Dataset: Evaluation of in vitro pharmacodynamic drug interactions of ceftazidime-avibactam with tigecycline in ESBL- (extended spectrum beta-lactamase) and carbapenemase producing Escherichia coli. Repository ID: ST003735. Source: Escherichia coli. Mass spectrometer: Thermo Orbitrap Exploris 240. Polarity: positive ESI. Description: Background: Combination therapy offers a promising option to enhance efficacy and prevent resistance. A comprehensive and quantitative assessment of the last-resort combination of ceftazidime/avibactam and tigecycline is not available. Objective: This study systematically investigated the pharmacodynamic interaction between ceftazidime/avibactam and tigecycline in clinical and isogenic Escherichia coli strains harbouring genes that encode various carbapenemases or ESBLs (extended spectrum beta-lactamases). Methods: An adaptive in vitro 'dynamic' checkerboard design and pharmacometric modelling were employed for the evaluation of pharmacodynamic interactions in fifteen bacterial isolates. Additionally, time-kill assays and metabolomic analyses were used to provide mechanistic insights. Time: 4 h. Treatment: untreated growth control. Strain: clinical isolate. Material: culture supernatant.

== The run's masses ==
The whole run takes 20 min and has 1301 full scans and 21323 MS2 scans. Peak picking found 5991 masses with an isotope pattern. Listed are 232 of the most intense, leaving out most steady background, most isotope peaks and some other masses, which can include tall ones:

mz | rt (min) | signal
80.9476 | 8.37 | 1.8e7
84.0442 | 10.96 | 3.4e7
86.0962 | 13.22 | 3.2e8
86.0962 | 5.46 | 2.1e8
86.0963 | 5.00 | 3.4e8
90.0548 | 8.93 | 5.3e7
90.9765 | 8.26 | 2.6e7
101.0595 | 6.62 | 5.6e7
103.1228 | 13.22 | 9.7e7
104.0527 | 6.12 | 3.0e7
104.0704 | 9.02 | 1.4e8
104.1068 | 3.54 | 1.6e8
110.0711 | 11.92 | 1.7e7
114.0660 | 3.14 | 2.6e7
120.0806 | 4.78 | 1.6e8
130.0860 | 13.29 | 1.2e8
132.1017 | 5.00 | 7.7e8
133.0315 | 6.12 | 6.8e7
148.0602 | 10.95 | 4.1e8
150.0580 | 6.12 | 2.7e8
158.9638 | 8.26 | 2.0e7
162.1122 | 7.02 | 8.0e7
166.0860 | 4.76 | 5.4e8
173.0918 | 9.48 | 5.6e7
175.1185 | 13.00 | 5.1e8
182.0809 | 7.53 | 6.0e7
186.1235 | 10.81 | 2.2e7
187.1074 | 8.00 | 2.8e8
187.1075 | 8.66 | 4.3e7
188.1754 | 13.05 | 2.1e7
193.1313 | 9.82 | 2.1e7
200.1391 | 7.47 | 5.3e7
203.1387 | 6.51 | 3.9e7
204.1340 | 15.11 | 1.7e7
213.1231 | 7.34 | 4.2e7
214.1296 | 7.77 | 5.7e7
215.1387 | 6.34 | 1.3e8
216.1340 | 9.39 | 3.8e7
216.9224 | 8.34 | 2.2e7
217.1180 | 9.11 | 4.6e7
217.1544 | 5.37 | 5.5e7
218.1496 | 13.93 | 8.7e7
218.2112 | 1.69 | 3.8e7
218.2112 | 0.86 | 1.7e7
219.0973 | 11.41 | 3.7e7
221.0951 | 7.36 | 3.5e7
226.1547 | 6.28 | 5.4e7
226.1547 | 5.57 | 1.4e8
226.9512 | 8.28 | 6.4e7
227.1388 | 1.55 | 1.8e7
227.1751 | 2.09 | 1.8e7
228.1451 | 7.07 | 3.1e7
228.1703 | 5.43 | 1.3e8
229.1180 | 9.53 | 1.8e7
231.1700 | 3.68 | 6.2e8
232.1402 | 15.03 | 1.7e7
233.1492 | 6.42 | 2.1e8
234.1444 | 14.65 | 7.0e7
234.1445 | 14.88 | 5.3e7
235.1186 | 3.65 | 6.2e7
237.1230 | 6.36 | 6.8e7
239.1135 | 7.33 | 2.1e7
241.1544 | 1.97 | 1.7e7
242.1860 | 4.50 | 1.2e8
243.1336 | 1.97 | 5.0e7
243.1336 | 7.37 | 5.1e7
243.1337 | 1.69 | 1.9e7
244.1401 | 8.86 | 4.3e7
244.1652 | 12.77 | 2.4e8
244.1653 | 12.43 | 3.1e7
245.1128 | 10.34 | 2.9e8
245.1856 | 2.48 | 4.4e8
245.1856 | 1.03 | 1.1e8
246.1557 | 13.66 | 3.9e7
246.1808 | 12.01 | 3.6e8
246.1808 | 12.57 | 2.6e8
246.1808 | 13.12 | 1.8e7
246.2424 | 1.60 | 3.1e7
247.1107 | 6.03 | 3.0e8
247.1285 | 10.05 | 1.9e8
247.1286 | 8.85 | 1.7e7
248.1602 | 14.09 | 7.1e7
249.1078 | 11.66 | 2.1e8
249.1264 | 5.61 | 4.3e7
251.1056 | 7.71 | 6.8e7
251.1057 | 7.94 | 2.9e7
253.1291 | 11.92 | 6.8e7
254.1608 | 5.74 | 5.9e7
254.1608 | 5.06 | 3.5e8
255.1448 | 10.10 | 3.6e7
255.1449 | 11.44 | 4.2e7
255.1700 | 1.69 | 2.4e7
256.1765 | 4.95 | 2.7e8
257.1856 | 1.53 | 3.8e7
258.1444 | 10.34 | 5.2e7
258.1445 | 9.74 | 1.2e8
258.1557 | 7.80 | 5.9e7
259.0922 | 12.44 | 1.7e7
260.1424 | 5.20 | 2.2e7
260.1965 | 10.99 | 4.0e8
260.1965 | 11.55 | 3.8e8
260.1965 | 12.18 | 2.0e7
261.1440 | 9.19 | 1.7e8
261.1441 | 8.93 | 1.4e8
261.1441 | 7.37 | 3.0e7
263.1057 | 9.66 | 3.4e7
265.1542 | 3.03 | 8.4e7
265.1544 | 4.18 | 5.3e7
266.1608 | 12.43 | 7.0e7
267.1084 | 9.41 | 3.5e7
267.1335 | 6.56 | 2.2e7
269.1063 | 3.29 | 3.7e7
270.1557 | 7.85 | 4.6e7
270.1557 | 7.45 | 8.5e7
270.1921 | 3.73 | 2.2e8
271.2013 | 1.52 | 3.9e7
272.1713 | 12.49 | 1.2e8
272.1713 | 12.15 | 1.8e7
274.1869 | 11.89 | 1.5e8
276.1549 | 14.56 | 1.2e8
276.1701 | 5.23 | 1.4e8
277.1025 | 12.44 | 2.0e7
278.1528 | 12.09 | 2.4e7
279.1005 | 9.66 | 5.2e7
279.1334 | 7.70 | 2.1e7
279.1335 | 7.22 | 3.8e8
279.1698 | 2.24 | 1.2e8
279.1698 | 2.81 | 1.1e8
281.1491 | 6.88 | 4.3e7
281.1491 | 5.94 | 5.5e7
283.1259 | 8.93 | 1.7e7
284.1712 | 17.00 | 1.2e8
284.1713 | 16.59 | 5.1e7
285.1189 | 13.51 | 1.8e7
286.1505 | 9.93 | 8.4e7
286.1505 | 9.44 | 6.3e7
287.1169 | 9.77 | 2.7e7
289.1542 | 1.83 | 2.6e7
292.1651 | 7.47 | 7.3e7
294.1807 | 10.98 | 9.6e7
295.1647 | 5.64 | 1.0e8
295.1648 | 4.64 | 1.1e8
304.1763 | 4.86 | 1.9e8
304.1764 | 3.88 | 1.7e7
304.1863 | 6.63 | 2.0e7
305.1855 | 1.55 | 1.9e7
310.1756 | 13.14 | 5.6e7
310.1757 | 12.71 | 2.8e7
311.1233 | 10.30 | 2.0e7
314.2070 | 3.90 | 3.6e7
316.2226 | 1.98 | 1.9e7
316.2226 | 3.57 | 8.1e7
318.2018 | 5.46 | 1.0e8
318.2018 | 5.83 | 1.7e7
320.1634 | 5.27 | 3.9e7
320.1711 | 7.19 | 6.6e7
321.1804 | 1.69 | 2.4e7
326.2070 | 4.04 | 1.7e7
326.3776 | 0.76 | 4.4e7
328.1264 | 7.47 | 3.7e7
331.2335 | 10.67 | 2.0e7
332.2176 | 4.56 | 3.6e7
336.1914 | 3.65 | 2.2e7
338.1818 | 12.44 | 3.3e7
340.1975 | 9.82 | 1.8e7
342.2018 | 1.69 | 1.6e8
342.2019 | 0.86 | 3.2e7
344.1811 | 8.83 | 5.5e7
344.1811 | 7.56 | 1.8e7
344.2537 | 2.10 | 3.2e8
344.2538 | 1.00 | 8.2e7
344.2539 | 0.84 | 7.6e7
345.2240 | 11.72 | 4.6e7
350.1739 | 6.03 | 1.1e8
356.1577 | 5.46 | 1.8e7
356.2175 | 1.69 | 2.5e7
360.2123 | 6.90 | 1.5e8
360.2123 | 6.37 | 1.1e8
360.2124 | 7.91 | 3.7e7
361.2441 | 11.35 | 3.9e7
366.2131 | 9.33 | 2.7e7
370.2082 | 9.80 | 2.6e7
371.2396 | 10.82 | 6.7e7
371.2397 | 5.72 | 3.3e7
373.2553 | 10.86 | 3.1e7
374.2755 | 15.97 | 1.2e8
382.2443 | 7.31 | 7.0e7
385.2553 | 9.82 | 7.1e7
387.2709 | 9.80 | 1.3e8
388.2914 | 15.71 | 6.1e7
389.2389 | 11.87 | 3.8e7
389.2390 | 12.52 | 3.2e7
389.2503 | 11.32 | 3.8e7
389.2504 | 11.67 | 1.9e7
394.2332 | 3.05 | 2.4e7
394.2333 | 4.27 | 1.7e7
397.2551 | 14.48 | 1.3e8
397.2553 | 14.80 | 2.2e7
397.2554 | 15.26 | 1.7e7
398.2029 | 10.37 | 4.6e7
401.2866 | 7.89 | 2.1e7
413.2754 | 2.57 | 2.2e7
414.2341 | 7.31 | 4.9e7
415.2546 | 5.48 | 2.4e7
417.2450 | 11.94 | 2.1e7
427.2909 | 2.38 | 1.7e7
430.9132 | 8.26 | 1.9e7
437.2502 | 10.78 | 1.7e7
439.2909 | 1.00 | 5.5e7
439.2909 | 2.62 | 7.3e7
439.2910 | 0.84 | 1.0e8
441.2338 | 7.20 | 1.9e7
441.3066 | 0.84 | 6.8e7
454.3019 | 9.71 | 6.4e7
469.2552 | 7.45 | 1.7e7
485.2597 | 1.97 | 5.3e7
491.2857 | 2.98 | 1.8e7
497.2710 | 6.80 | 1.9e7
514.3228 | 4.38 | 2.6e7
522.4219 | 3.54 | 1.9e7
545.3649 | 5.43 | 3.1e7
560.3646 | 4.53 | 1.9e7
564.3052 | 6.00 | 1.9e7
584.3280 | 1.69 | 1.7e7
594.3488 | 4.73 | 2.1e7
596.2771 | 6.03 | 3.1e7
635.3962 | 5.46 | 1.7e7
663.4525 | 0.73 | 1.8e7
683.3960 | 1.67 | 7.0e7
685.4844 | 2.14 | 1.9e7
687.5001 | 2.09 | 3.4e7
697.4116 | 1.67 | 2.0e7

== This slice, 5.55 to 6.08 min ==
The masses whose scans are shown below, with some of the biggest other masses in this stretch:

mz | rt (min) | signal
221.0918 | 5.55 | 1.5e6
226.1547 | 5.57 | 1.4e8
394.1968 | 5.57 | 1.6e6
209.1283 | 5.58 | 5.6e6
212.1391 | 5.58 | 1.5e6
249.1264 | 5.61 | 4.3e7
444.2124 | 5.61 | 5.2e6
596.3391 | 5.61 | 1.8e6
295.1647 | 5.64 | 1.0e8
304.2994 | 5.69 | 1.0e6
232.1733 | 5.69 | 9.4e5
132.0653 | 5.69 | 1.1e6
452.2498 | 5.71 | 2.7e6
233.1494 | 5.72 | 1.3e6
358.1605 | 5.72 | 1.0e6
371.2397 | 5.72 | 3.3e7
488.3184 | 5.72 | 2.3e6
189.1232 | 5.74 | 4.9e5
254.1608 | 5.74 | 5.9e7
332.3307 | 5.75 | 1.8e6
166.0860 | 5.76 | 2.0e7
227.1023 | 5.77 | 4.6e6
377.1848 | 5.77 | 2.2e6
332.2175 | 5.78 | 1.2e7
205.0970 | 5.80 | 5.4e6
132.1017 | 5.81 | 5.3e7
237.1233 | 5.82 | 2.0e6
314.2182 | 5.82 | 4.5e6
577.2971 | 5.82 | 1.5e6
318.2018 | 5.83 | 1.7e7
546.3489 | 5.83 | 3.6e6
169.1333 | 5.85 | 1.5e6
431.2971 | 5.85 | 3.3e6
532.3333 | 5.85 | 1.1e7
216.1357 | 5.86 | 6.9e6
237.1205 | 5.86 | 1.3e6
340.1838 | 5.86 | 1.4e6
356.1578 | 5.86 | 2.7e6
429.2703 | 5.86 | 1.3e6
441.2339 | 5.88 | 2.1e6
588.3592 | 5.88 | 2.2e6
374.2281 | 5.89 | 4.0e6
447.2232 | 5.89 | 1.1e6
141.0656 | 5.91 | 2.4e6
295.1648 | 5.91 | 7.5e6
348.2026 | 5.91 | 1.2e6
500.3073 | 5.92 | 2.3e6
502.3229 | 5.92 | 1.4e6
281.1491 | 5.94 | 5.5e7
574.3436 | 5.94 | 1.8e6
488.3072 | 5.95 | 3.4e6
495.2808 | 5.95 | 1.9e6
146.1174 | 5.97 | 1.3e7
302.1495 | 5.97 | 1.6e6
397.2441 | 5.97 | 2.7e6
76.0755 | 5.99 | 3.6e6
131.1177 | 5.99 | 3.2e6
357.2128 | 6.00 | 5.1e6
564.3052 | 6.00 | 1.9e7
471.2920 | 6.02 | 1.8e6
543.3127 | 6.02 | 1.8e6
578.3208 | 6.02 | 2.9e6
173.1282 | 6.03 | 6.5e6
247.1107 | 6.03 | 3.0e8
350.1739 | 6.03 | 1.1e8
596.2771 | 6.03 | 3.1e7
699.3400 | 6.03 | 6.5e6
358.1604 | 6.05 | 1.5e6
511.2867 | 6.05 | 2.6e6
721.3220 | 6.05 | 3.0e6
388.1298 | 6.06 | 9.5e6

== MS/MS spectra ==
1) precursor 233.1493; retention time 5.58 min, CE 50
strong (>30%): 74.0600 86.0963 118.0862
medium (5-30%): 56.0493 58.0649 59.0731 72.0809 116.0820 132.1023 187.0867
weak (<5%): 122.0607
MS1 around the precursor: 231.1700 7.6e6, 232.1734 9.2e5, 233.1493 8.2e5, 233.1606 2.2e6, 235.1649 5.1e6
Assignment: C10H21N2O4+; most likely C10H20N2O4 as [M+H]+. No structure assigned. Estimated probability 0.98. Likely class: Carboxylic acids and derivatives.
Ranked candidates for C10H20N2O4 [M+H]+: Threonylleucine, CC(C)CC(NC(=O)C(N)C(C)O)C(=O)O 7% | Thr-Ile, CCC(C)C(NC(=O)C(N)C(C)O)C(=O)O 3% | not listed 90%
Fragment ions: 132.1023 = C6H14NO2+ (C4H7NO2 lost) | 122.0607 = C7H8NO+ | 118.0862 = C5H12NO2+ (C5H9NO2 lost) | 86.0963 = C5H12N+ (C5H9NO4 lost) | 74.0600 = C3H8NO+ (C7H13NO3 lost) | 72.0809 = C4H10N+ (C6H11NO4 lost) | 58.0649 = C3H8N+ (C7H13NO4 lost) | 56.0493 = C3H6N+ (C7H15NO4 lost)

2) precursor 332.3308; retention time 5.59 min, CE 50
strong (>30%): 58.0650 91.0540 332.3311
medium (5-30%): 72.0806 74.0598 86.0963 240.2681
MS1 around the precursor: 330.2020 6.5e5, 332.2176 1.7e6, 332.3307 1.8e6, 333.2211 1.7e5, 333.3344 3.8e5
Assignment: Composition C23H42N+; not identified further. Estimated probability 1.00. Likely class: Benzene and substituted derivatives.
Fragment ions: 332.3311 = precursor | 240.2681 = C16H34N+ (C7H8 lost) | 91.0540 = C7H7+ | 86.0963 = C5H12N+ | 72.0806 = C4H10N+ | 58.0650 = C3H8N+

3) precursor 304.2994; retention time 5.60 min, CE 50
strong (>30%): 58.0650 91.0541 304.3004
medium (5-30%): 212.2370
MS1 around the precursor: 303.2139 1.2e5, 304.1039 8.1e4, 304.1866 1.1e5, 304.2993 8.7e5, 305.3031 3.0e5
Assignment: [M]+ of C21H38N: Benzododecinium, CCCCCCCCCCCC[N+](C)(C)Cc1ccccc1, or an isomer much like it. Estimated probability 0.97. Likely class: Benzene and substituted derivatives.
Fragment ions: 304.3004 = precursor | 212.2370 = C14H30N+ (C7H8 lost) | 91.0541 = C7H7+ | 58.0650 = C3H8N+

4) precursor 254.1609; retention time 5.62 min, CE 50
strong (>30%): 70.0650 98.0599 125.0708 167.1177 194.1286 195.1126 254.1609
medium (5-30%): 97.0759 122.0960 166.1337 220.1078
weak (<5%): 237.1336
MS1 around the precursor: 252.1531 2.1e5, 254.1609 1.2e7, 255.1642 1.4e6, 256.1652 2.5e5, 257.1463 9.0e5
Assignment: Composition C11H20N5O2+; not identified further. Estimated probability 1.00. Likely class: Carboxylic acids and derivatives.
Fragment ions: 254.1609 = precursor | 237.1336 = C11H17N4O2+ (NH3 lost) | 195.1126 = C10H15N2O2+ (CH5N3 lost) | 194.1286 = C10H16N3O+ (CH4N2O lost) | 167.1177 = C9H15N2O+ (C2H5N3O lost) | 166.1337 = C9H16N3+ (C2H4N2O2 lost) | 125.0708 = C6H9N2O+ (C5H11N3O lost) | 122.0960 = C8H12N+ (C3H8N4O2 lost) | 98.0599 = C5H8NO+ (C6H12N4O lost) | 97.0759 = C5H9N2+ (C6H11N3O2 lost) | 70.0650 = C4H8N+ (C7H12N4O2 lost)

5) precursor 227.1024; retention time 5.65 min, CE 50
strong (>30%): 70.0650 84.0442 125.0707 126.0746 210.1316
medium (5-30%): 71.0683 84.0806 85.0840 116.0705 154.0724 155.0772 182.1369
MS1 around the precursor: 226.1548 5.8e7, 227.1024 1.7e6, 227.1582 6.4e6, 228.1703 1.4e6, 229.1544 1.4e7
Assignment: C10H15N2O4+; most likely C10H14N2O4 as [M+H]+. No structure assigned. Estimated probability 0.78. Likely class: Carboxylic acids and derivatives. A better scan would help confirm this. The spectrum may be mixed.
Fragment ions: 125.0707 = C6H9N2O+ (C4H6O3 lost) | 116.0705 = C5H10NO2+ (C5H5NO2 lost) | 84.0806 = C5H10N+ (C5H5NO4 lost) | 84.0442 = C4H6NO+ (C6H9NO3 lost) | 70.0650 = C4H8N+ (C6H7NO4 lost)

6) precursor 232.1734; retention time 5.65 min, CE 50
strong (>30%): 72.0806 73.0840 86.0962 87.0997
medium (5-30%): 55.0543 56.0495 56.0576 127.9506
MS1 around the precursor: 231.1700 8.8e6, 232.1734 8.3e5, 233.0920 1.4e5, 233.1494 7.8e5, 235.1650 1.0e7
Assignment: Tentatively ValylIsoleucine, CCC(C)C(NC(=O)C(N)C(C)C)C(=O)O or a related isomer (C11H22N2O3, [M+H]+). Estimated probability 0.51. Likely class: Carboxylic acids and derivatives. The selected precursor is its M+1 isotope peak.

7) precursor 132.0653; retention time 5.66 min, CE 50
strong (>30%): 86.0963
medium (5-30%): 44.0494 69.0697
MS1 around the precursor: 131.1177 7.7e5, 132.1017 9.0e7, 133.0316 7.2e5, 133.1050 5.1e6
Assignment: Tentative composition C5H10NO3+. Much of the strong signal is not assigned to this ion. The spectrum may be mixed.

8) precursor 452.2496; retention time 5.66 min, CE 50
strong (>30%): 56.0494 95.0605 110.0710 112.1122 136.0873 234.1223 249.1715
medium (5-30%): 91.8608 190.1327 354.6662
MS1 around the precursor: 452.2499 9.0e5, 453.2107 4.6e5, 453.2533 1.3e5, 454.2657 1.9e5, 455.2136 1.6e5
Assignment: Tentative composition C21H34N5O6+. A better scan would help confirm this. Estimated probability 0.77.
Fragment ions: 249.1715 = C13H21N4O+ | 190.1327 = C11H16N3+ | 136.0873 = C7H10N3+ | 112.1122 = C7H14N+ | 110.0710 = C5H8N3+ | 95.0605 = C5H7N2+ | 56.0494 = C3H6N+

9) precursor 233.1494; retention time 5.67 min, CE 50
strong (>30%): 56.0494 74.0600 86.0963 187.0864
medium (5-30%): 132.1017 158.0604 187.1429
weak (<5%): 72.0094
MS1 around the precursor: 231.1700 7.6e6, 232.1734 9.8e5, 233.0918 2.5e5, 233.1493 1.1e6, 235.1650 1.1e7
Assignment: C10H21N2O4+; most likely C10H20N2O4 as [M+H]+. No structure assigned. Estimated probability 0.94. Likely class: Carboxylic acids and derivatives.
Fragment ions: 132.1017 = C6H14NO2+ (C4H7NO2 lost) | 86.0963 = C5H12N+ (C5H9NO4 lost) | 74.0600 = C3H8NO+ (C7H13NO3 lost) | 56.0494 = C3H6N+ (C7H15NO4 lost)

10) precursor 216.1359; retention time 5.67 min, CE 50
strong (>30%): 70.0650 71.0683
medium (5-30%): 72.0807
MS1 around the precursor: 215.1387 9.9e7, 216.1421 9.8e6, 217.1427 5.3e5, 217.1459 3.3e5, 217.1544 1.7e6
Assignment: Low-mass fragments fit 72.0807 C4H10N+, 70.0650 C4H8N+. Possible markers: 70.0650 (proline immonium). No formula scored well. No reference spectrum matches. The spectrum may be mixed.

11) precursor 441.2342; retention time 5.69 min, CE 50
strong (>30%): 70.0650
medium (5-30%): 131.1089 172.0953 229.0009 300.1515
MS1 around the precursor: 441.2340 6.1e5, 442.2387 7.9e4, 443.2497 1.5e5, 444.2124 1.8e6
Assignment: C20H33N4O7+; most likely C20H32N4O7 as [M+H]+. No structure assigned. A better scan would help confirm this. Estimated probability 0.93.
Fragment ions: 70.0650 = C4H8N+

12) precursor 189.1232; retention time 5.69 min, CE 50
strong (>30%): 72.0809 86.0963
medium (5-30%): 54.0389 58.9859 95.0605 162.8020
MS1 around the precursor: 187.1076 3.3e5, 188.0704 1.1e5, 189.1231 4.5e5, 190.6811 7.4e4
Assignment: C8H17N2O3+; most likely C8H16N2O3 as [M+H]+. No structure assigned. Estimated probability 0.75. Likely class: Carboxylic acids and derivatives.
Ranked candidates for C8H16N2O3 [M+H]+: Gly-Ile, CCC(C)C(NC(=O)CN)C(=O)O 13% | not listed 87%
Fragment ions: 95.0605 = C5H7N2+ | 86.0963 = C5H12N+ (C3H5NO3 lost) | 72.0809 = C4H10N+ (C4H7NO3 lost)

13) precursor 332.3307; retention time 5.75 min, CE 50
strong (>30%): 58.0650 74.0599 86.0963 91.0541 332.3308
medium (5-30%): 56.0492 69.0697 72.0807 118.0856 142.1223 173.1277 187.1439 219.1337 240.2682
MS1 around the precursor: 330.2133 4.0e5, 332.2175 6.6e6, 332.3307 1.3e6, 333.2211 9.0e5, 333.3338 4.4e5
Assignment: C23H42N+; most likely C23H42N as [M]+. No structure assigned. Estimated probability 0.98. Likely class: Benzene and substituted derivatives.
Ranked candidates for C23H42N [M]+: benzyl-dodecyl-diethylazanium, CCCCCCCCCCCC[N+](CC)(CC)Cc1ccccc1 44% | Benzyl-dimethyl-tetradecylammonium, CCCCCCCCCCCCCC[N+](C)(C)Cc1ccccc1 14% | not listed 42%
Fragment ions: 332.3308 = precursor | 240.2682 = C16H34N+ (C7H8 lost) | 91.0541 = C7H7+ | 86.0963 = C5H12N+ | 72.0807 = C4H10N+ | 69.0697 = C5H9+ | 58.0650 = C3H8N+ | 56.0492 = C3H6N+

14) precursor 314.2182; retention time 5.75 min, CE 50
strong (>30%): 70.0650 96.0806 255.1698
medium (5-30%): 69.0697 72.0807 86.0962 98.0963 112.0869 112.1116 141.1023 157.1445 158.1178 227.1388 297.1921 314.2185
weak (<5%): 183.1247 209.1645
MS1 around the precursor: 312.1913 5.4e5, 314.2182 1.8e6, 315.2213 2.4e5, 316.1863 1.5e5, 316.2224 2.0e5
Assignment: Tentative composition C14H28N5O3+. Estimated probability 0.87.
Fragment ions: 314.2185 = precursor | 297.1921 = C14H25N4O3+ (NH3 lost) | 255.1698 = C13H23N2O3+ (CH5N3 lost) | 227.1388 = C11H19N2O3+ (C3H9N3 lost) | 209.1645 = C12H21N2O+ (C2H7N3O2 lost) | 183.1247 = C8H15N4O+ (C6H13NO2 lost) | 158.1178 = C8H16NO2+ (C6H12N4O lost) | 157.1445 = C7H17N4+ (C7H11NO3 lost) | 141.1023 = C7H13N2O+ (C7H15N3O2 lost) | 112.1116 = C7H14N+ | 112.0869 = C5H10N3+ | 98.0963 = C6H12N+ | 96.0806 = C6H10N+ | 86.0962 = C5H12N+ | 72.0807 = C4H10N+ | 70.0650 = C4H8N+ | 69.0697 = C5H9+

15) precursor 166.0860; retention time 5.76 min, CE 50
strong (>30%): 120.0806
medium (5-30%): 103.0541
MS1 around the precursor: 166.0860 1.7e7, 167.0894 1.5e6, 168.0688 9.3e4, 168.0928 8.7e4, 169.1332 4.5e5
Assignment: Level 2: Phenylalanine | C9H11NO2 | [M+H]+ | NC(Cc1ccccc1)C(=O)O. Belongs to Organic acids and derivatives > Carboxylic acids and derivatives.
Fragment ions: 120.0806 = C8H10N+ (CH2O2 lost) | 103.0541 = C8H7+ (CH5NO2 lost)

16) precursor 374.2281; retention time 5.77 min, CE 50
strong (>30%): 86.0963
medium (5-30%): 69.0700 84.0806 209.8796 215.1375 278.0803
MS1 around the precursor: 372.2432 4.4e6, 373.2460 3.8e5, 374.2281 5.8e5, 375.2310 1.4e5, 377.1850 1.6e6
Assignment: C17H32N3O6+; most likely C17H31N3O6 as [M+H]+. No structure assigned. Estimated probability 0.99.
Fragment ions: 86.0963 = C5H12N+ | 84.0806 = C5H10N+ | 69.0700 = C5H9+

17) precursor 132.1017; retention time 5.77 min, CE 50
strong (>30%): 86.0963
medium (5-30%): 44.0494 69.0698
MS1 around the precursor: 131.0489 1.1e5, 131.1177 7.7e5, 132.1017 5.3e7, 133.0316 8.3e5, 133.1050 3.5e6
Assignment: [M+H]+ of C6H13NO2. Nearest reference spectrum Leucine, C(=O)(O)C(N)CC(C)C; the fit is partial, so an isomer is as likely. The spectrum does not separate it from Norleucine (CCCCC(N)C(=O)O). Belongs to Organic acids and derivatives > Carboxylic acids and derivatives.
Fragment ions: 86.0963 = C5H12N+ (CH2O2 lost) | 69.0698 = C5H9+ (CH5NO2 lost) | 44.0494 = C2H6N+ (C4H8O2 lost)

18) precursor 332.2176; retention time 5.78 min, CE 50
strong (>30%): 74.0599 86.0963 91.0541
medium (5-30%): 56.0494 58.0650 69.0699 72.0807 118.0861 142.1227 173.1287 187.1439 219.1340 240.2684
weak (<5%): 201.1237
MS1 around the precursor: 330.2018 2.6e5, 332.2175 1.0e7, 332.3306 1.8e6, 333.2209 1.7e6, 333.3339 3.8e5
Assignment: C15H30N3O5+; most likely C15H29N3O5 as [M+H]+. No structure assigned. Estimated probability 0.99.
Ranked candidates for C15H29N3O5 [M+H]+: Ile-Thr-Val, CCC(C)C(N)C(=O)NC(C(=O)NC(C(=O)O)C(C)C)C(C)O 50% | Leu-Thr-Val, CC(C)CC(N)C(=O)NC(C(=O)NC(C(=O)O)C(C)C)C(C)O 8% | not listed 42%
Fragment ions: 219.1340 = C9H19N2O4+ (C6H11NO lost) | 201.1237 = C9H17N2O3+ (C6H13NO2 lost) | 187.1439 = C9H19N2O2+ (C6H11NO3 lost) | 173.1287 = C8H17N2O2+ (C7H13NO3 lost) | 142.1227 = C8H16NO+ (C7H14N2O4 lost) | 118.0861 = C5H12NO2+ | 91.0541 = C7H7+ | 86.0963 = C5H12N+ | 74.0599 = C3H8NO+ | 72.0807 = C4H10N+ | 69.0699 = C5H9+ | 58.0650 = C3H8N+ | 56.0494 = C3H6N+

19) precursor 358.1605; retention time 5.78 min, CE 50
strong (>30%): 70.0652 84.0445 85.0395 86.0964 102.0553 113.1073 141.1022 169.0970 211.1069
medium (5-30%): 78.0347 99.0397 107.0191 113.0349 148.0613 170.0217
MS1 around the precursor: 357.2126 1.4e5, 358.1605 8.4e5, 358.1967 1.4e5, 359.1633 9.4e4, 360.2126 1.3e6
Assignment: C15H24N3O7+; most likely C15H23N3O7 as [M+H]+. No structure assigned. Estimated probability 0.93. Likely class: Carboxylic acids and derivatives.
Ranked candidates for C15H23N3O7 [M+H]+: CC(C)CC1NC(=O)C(CC(=O)NC(CCC(=O)O)C(=O)O)NC1=O (in silico) 15% | not listed 85%
Fragment ions: 211.1069 = C10H15N2O3+ (C5H9NO4 lost) | 170.0217 = C7H6O5+• | 169.0970 = C8H13N2O2+ (C7H11NO5 lost) | 141.1022 = C7H13N2O+ | 113.1073 = C6H13N2+ | 113.0349 = C4H5N2O2+ | 102.0553 = C4H8NO2+ | 86.0964 = C5H12N+ | 85.0395 = C3H5N2O+ | 84.0445 = C4H6NO+ | 70.0652 = C4H8N+

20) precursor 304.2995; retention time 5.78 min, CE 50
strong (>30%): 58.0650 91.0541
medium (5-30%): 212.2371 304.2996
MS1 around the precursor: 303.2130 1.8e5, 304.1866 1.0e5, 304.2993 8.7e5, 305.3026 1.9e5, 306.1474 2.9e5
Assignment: Composition C21H38N+; not identified further. Estimated probability 1.00. Likely class: Benzene and substituted derivatives.
Fragment ions: 304.2996 = precursor | 212.2371 = C14H30N+ (C7H8 lost) | 91.0541 = C7H7+ | 58.0650 = C3H8N+

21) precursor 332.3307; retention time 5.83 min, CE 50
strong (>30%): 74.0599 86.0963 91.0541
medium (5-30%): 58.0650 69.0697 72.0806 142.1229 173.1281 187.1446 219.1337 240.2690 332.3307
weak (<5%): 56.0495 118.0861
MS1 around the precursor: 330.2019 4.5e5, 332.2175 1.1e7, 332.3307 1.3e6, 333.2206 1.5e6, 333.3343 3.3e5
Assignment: C23H42N+; most likely C23H42N as [M]+. No structure assigned. Estimated probability 0.98. Likely class: Benzene and substituted derivatives.
Ranked candidates for C23H42N [M]+: benzyl-dodecyl-diethylazanium, CCCCCCCCCCCC[N+](CC)(CC)Cc1ccccc1 44% | Benzyl-dimethyl-tetradecylammonium, CCCCCCCCCCCCCC[N+](C)(C)Cc1ccccc1 14% | not listed 42%
Fragment ions: 332.3307 = precursor | 240.2690 = C16H34N+ (C7H8 lost) | 91.0541 = C7H7+ | 86.0963 = C5H12N+ | 72.0806 = C4H10N+ | 69.0697 = C5H9+ | 58.0650 = C3H8N+ | 56.0495 = C3H6N+

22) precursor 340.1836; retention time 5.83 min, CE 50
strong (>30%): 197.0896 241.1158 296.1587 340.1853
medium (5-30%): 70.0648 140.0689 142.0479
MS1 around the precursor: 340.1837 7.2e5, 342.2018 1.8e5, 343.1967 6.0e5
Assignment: Tentatively Thr-Val-Val, CC(C)C(NC(=O)C(NC(=O)C(N)C(C)O)C(C)C)C(=O)O or a related isomer (C14H27N3O5, [M+Na]+). Estimated probability 0.50. Likely class: Polypeptides.
Ranked candidates for C14H27N3O5 [M+Na]+: Thr-Val-Val, CC(C)C(NC(=O)C(NC(=O)C(N)C(C)O)C(C)C)C(=O)O 30% | not listed 70%
Fragment ions: 340.1853 = precursor | 241.1158 = C9H18N2NaO4+ (C5H9NO lost) | 197.0896 = C7H14N2NaO3+ (C7H13NO2 lost) | 142.0479 = C4H9NNaO3+ (C10H18N2O2 lost) | 140.0689 = C5H11NNaO2+ | 70.0648 = C4H8N+

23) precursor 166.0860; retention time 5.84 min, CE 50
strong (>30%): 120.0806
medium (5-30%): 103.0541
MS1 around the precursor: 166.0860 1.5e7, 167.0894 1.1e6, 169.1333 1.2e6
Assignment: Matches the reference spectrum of Phenylalanine. Formula C9H11NO2, ion [M+H]+, structure NC(Cc1ccccc1)C(=O)O. (Organic acids and derivatives > Carboxylic acids and derivatives).
Fragment ions: 120.0806 = C8H10N+ (CH2O2 lost) | 103.0541 = C8H7+ (CH5NO2 lost)

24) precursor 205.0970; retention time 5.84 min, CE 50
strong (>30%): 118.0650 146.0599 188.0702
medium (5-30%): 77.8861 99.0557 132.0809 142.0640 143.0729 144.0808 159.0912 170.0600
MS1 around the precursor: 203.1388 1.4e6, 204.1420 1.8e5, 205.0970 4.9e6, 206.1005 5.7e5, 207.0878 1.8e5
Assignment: Level 2: Tryptophan | C11H12N2O2 | [M+H]+ | NC(Cc1c[nH]c2ccccc12)C(=O)O. Belongs to Indoles and derivatives.
Fragment ions: 188.0702 = C11H10NO2+ (NH3 lost) | 170.0600 = C11H8NO+ (H2O + NH3 lost) | 159.0912 = C10H11N2+ tryptophan immonium | 146.0599 = C9H8NO+ (C2H5NO lost) | 144.0808 = C10H10N+ (CH3NO2 lost) | 142.0640 = C10H8N+ (CH5NO2 lost) | 132.0809 = C9H10N+ (piece *Cc1c[nH]c2ccccc12) | 118.0650 = C8H8N+ (piece *c1c[nH]c2ccccc12)

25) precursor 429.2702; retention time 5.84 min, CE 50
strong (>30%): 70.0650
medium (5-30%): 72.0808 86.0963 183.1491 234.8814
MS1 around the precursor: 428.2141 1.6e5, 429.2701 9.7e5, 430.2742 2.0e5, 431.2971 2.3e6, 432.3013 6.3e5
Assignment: C20H37N4O6+; most likely C20H36N4O6 as [M+H]+. No structure assigned. Estimated probability 0.99. Likely class: Polypeptides.
Fragment ions: 183.1491 = C10H19N2O+ | 86.0963 = C5H12N+ | 72.0808 = C4H10N+ | 70.0650 = C4H8N+

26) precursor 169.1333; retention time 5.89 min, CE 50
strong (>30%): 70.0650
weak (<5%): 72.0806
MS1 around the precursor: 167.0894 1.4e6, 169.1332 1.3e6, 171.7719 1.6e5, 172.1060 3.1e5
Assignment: Composition C9H17N2O+; not identified further. Estimated probability 1.00.
Fragment ions: 72.0806 = C4H10N+ (C5H7NO lost) | 70.0650 = C4H8N+ (C5H9NO lost)

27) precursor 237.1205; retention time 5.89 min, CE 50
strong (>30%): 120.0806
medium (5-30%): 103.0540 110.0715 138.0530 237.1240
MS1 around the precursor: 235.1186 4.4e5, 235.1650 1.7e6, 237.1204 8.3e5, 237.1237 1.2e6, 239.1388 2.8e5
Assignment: Tentative composition C10H18N2NaO3+. Estimated probability 0.57. Likely class: Carboxylic acids and derivatives. The spectrum may be mixed.
Fragment ions: 138.0530 = C5H9NNaO2+ (C5H9NO lost) | 120.0806 = C8H10N+ | 103.0540 = C8H7+

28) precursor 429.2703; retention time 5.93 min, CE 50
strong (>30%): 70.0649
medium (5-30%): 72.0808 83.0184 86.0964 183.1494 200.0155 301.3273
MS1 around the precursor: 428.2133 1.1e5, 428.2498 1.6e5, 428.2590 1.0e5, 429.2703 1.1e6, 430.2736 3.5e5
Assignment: C20H37N4O6+; most likely C20H36N4O6 as [M+H]+. No structure assigned. Estimated probability 0.96. Likely class: Polypeptides.
Ranked candidates for C20H36N4O6 [M+H]+: CCC(C)C(NC(=O)C1CCCN1C(=O)C(N)C(C)C)C(=O)NC(C(=O)O)C(C)O (in silico) 8% | CC(C)CC(NC(=O)C1CCCN1C(=O)C(N)C(C)C)C(=O)NC(C(=O)O)C(C)O (in silico) 4% | not listed 88%
Fragment ions: 183.1494 = C10H19N2O+ | 86.0964 = C5H12N+ | 72.0808 = C4H10N+ | 70.0649 = C4H8N+

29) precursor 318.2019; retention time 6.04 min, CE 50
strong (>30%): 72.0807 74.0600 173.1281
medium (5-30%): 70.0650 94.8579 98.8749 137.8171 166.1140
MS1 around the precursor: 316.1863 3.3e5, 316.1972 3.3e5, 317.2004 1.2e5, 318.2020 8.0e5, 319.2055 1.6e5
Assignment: This mass peaks at the same time as that of scan 22, and together they fit one molecule, C14H27N3O5, as [M+Na]+ there and [M+H]+ here. That would make the ion C14H28N3O5+.
Ranked candidates for C14H27N3O5 [M+H]+: Thr-Val-Val, CC(C)C(NC(=O)C(NC(=O)C(N)C(C)O)C(C)C)C(=O)O 49% | not listed 51%
Fragment ions: 173.1281 = C8H17N2O2+ (C6H11NO3 lost) | 74.0600 = C3H8NO+ | 72.0807 = C4H10N+ | 70.0650 = C4H8N+

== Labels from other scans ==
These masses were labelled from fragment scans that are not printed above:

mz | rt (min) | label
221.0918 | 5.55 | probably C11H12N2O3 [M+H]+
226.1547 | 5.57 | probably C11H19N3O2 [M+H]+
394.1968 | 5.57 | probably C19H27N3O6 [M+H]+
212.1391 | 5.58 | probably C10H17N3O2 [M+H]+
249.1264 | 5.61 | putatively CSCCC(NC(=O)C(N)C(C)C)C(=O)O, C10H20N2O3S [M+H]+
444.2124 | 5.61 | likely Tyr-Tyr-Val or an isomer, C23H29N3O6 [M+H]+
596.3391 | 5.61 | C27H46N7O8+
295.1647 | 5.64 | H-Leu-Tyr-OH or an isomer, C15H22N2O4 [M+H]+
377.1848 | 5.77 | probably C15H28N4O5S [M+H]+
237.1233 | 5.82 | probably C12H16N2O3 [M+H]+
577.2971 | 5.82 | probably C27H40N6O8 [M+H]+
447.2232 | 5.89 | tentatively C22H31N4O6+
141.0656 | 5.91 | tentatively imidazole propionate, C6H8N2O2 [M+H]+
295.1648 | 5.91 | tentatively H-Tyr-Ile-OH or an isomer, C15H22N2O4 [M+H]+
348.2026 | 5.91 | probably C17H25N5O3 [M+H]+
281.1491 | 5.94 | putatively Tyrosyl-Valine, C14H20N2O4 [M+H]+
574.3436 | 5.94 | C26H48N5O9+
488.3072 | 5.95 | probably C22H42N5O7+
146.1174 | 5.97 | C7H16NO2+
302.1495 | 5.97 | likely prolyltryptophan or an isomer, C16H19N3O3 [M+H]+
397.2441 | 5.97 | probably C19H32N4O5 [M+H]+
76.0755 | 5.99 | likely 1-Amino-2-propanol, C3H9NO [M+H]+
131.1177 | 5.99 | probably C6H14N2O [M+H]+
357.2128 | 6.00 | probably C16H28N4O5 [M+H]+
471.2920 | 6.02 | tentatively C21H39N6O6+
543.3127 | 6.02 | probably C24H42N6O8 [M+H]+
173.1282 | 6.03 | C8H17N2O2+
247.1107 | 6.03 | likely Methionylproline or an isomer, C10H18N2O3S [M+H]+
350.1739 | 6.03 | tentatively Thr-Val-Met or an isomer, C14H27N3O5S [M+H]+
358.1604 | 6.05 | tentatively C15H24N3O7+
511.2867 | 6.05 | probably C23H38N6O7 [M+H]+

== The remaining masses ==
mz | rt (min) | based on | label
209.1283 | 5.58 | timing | probably [M+H-NH3]+ of the molecule that gives 226.1547 (C11H19N3O2)
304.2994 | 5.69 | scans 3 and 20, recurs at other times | Benzododecinium or an isomer, C21H38N [M]+, usually a lab contaminant (perhaps background, or a peak's tail)
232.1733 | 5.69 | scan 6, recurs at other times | perhaps an isotope peak of C11H23N2O3+ (perhaps background, or a peak's tail)
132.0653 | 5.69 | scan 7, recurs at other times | tentatively C5H10NO3+ (the spectrum may be mixed) (perhaps background, or a peak's tail)
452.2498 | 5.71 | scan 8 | tentatively C21H34N5O6+
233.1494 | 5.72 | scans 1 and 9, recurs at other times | probably C10H20N2O4 [M+H]+ (perhaps background, or a peak's tail)
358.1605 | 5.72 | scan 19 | probably C15H23N3O7 [M+H]+
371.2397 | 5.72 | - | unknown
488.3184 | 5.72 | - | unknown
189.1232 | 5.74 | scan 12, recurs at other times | probably C8H16N2O3 [M+H]+ (perhaps background, or a peak's tail)
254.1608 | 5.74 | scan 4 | C11H20N5O2+
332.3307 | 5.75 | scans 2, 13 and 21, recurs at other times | probably C23H42N [M]+ (perhaps background, or a peak's tail)
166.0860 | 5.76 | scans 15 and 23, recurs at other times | putatively Phenylalanine, C9H11NO2 [M+H]+ (perhaps background, or a peak's tail)
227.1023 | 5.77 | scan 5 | probably C10H14N2O4 [M+H]+ (the spectrum may be mixed)
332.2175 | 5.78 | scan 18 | probably C15H29N3O5 [M+H]+
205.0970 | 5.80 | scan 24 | putatively Tryptophan, C11H12N2O2 [M+H]+
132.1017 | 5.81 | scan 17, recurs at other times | tentatively Leucine or an isomer, C6H13NO2 [M+H]+ (perhaps background, or a peak's tail)
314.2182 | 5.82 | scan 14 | tentatively C14H28N5O3+
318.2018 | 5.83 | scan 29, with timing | probably [M+H]+ of the molecule that gives 340.1838 (tentatively Thr-Val-Val or an isomer)
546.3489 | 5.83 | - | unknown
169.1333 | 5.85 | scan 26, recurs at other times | C9H17N2O+ (perhaps background, or a peak's tail)
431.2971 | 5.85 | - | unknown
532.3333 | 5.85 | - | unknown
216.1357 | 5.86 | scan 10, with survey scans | probably an isotope peak of 215.1386
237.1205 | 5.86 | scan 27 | tentatively C10H18N2NaO3+ (the spectrum may be mixed)
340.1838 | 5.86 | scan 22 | tentatively Thr-Val-Val or an isomer, C14H27N3O5 [M+Na]+
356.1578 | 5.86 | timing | probably [M+K]+ of the molecule that gives 340.1838 (tentatively Thr-Val-Val or an isomer)
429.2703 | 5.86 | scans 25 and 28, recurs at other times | probably C20H36N4O6 [M+H]+ (perhaps background, or a peak's tail)
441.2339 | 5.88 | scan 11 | probably C20H32N4O7 [M+H]+
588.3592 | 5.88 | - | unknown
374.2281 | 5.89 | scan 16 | probably C17H31N3O6 [M+H]+
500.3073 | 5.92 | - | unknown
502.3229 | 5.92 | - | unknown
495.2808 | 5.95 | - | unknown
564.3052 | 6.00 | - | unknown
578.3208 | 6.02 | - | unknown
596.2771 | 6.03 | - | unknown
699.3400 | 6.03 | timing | probably [2M+H]+ of the molecule that gives 350.1739 (tentatively Thr-Val-Met or an isomer)
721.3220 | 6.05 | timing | probably [2M+Na]+ of the molecule that gives 350.1739 (tentatively Thr-Val-Met or an isomer)
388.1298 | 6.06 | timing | probably [M+K]+ of the molecule that gives 350.1739 (tentatively Thr-Val-Met or an isomer)

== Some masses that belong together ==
- At 5.57 min, 2 masses probably come from one molecule, C11H19N3O2: 226.1547 [M+H]+ and 209.1283 [M+H-NH3]+.
- At 5.86 min, 3 masses probably come from one molecule, tentatively Thr-Val-Val or an isomer (C14H27N3O5): 340.1838 [M+Na]+, 318.2018 [M+H]+ and 356.1578 [M+K]+.
- At 6.03 min, 4 masses probably come from one molecule, tentatively Thr-Val-Met or an isomer (C14H27N3O5S): 350.1739 [M+H]+, 388.1298 [M+K]+, 699.3400 [2M+H]+ and 721.3220 [2M+Na]+.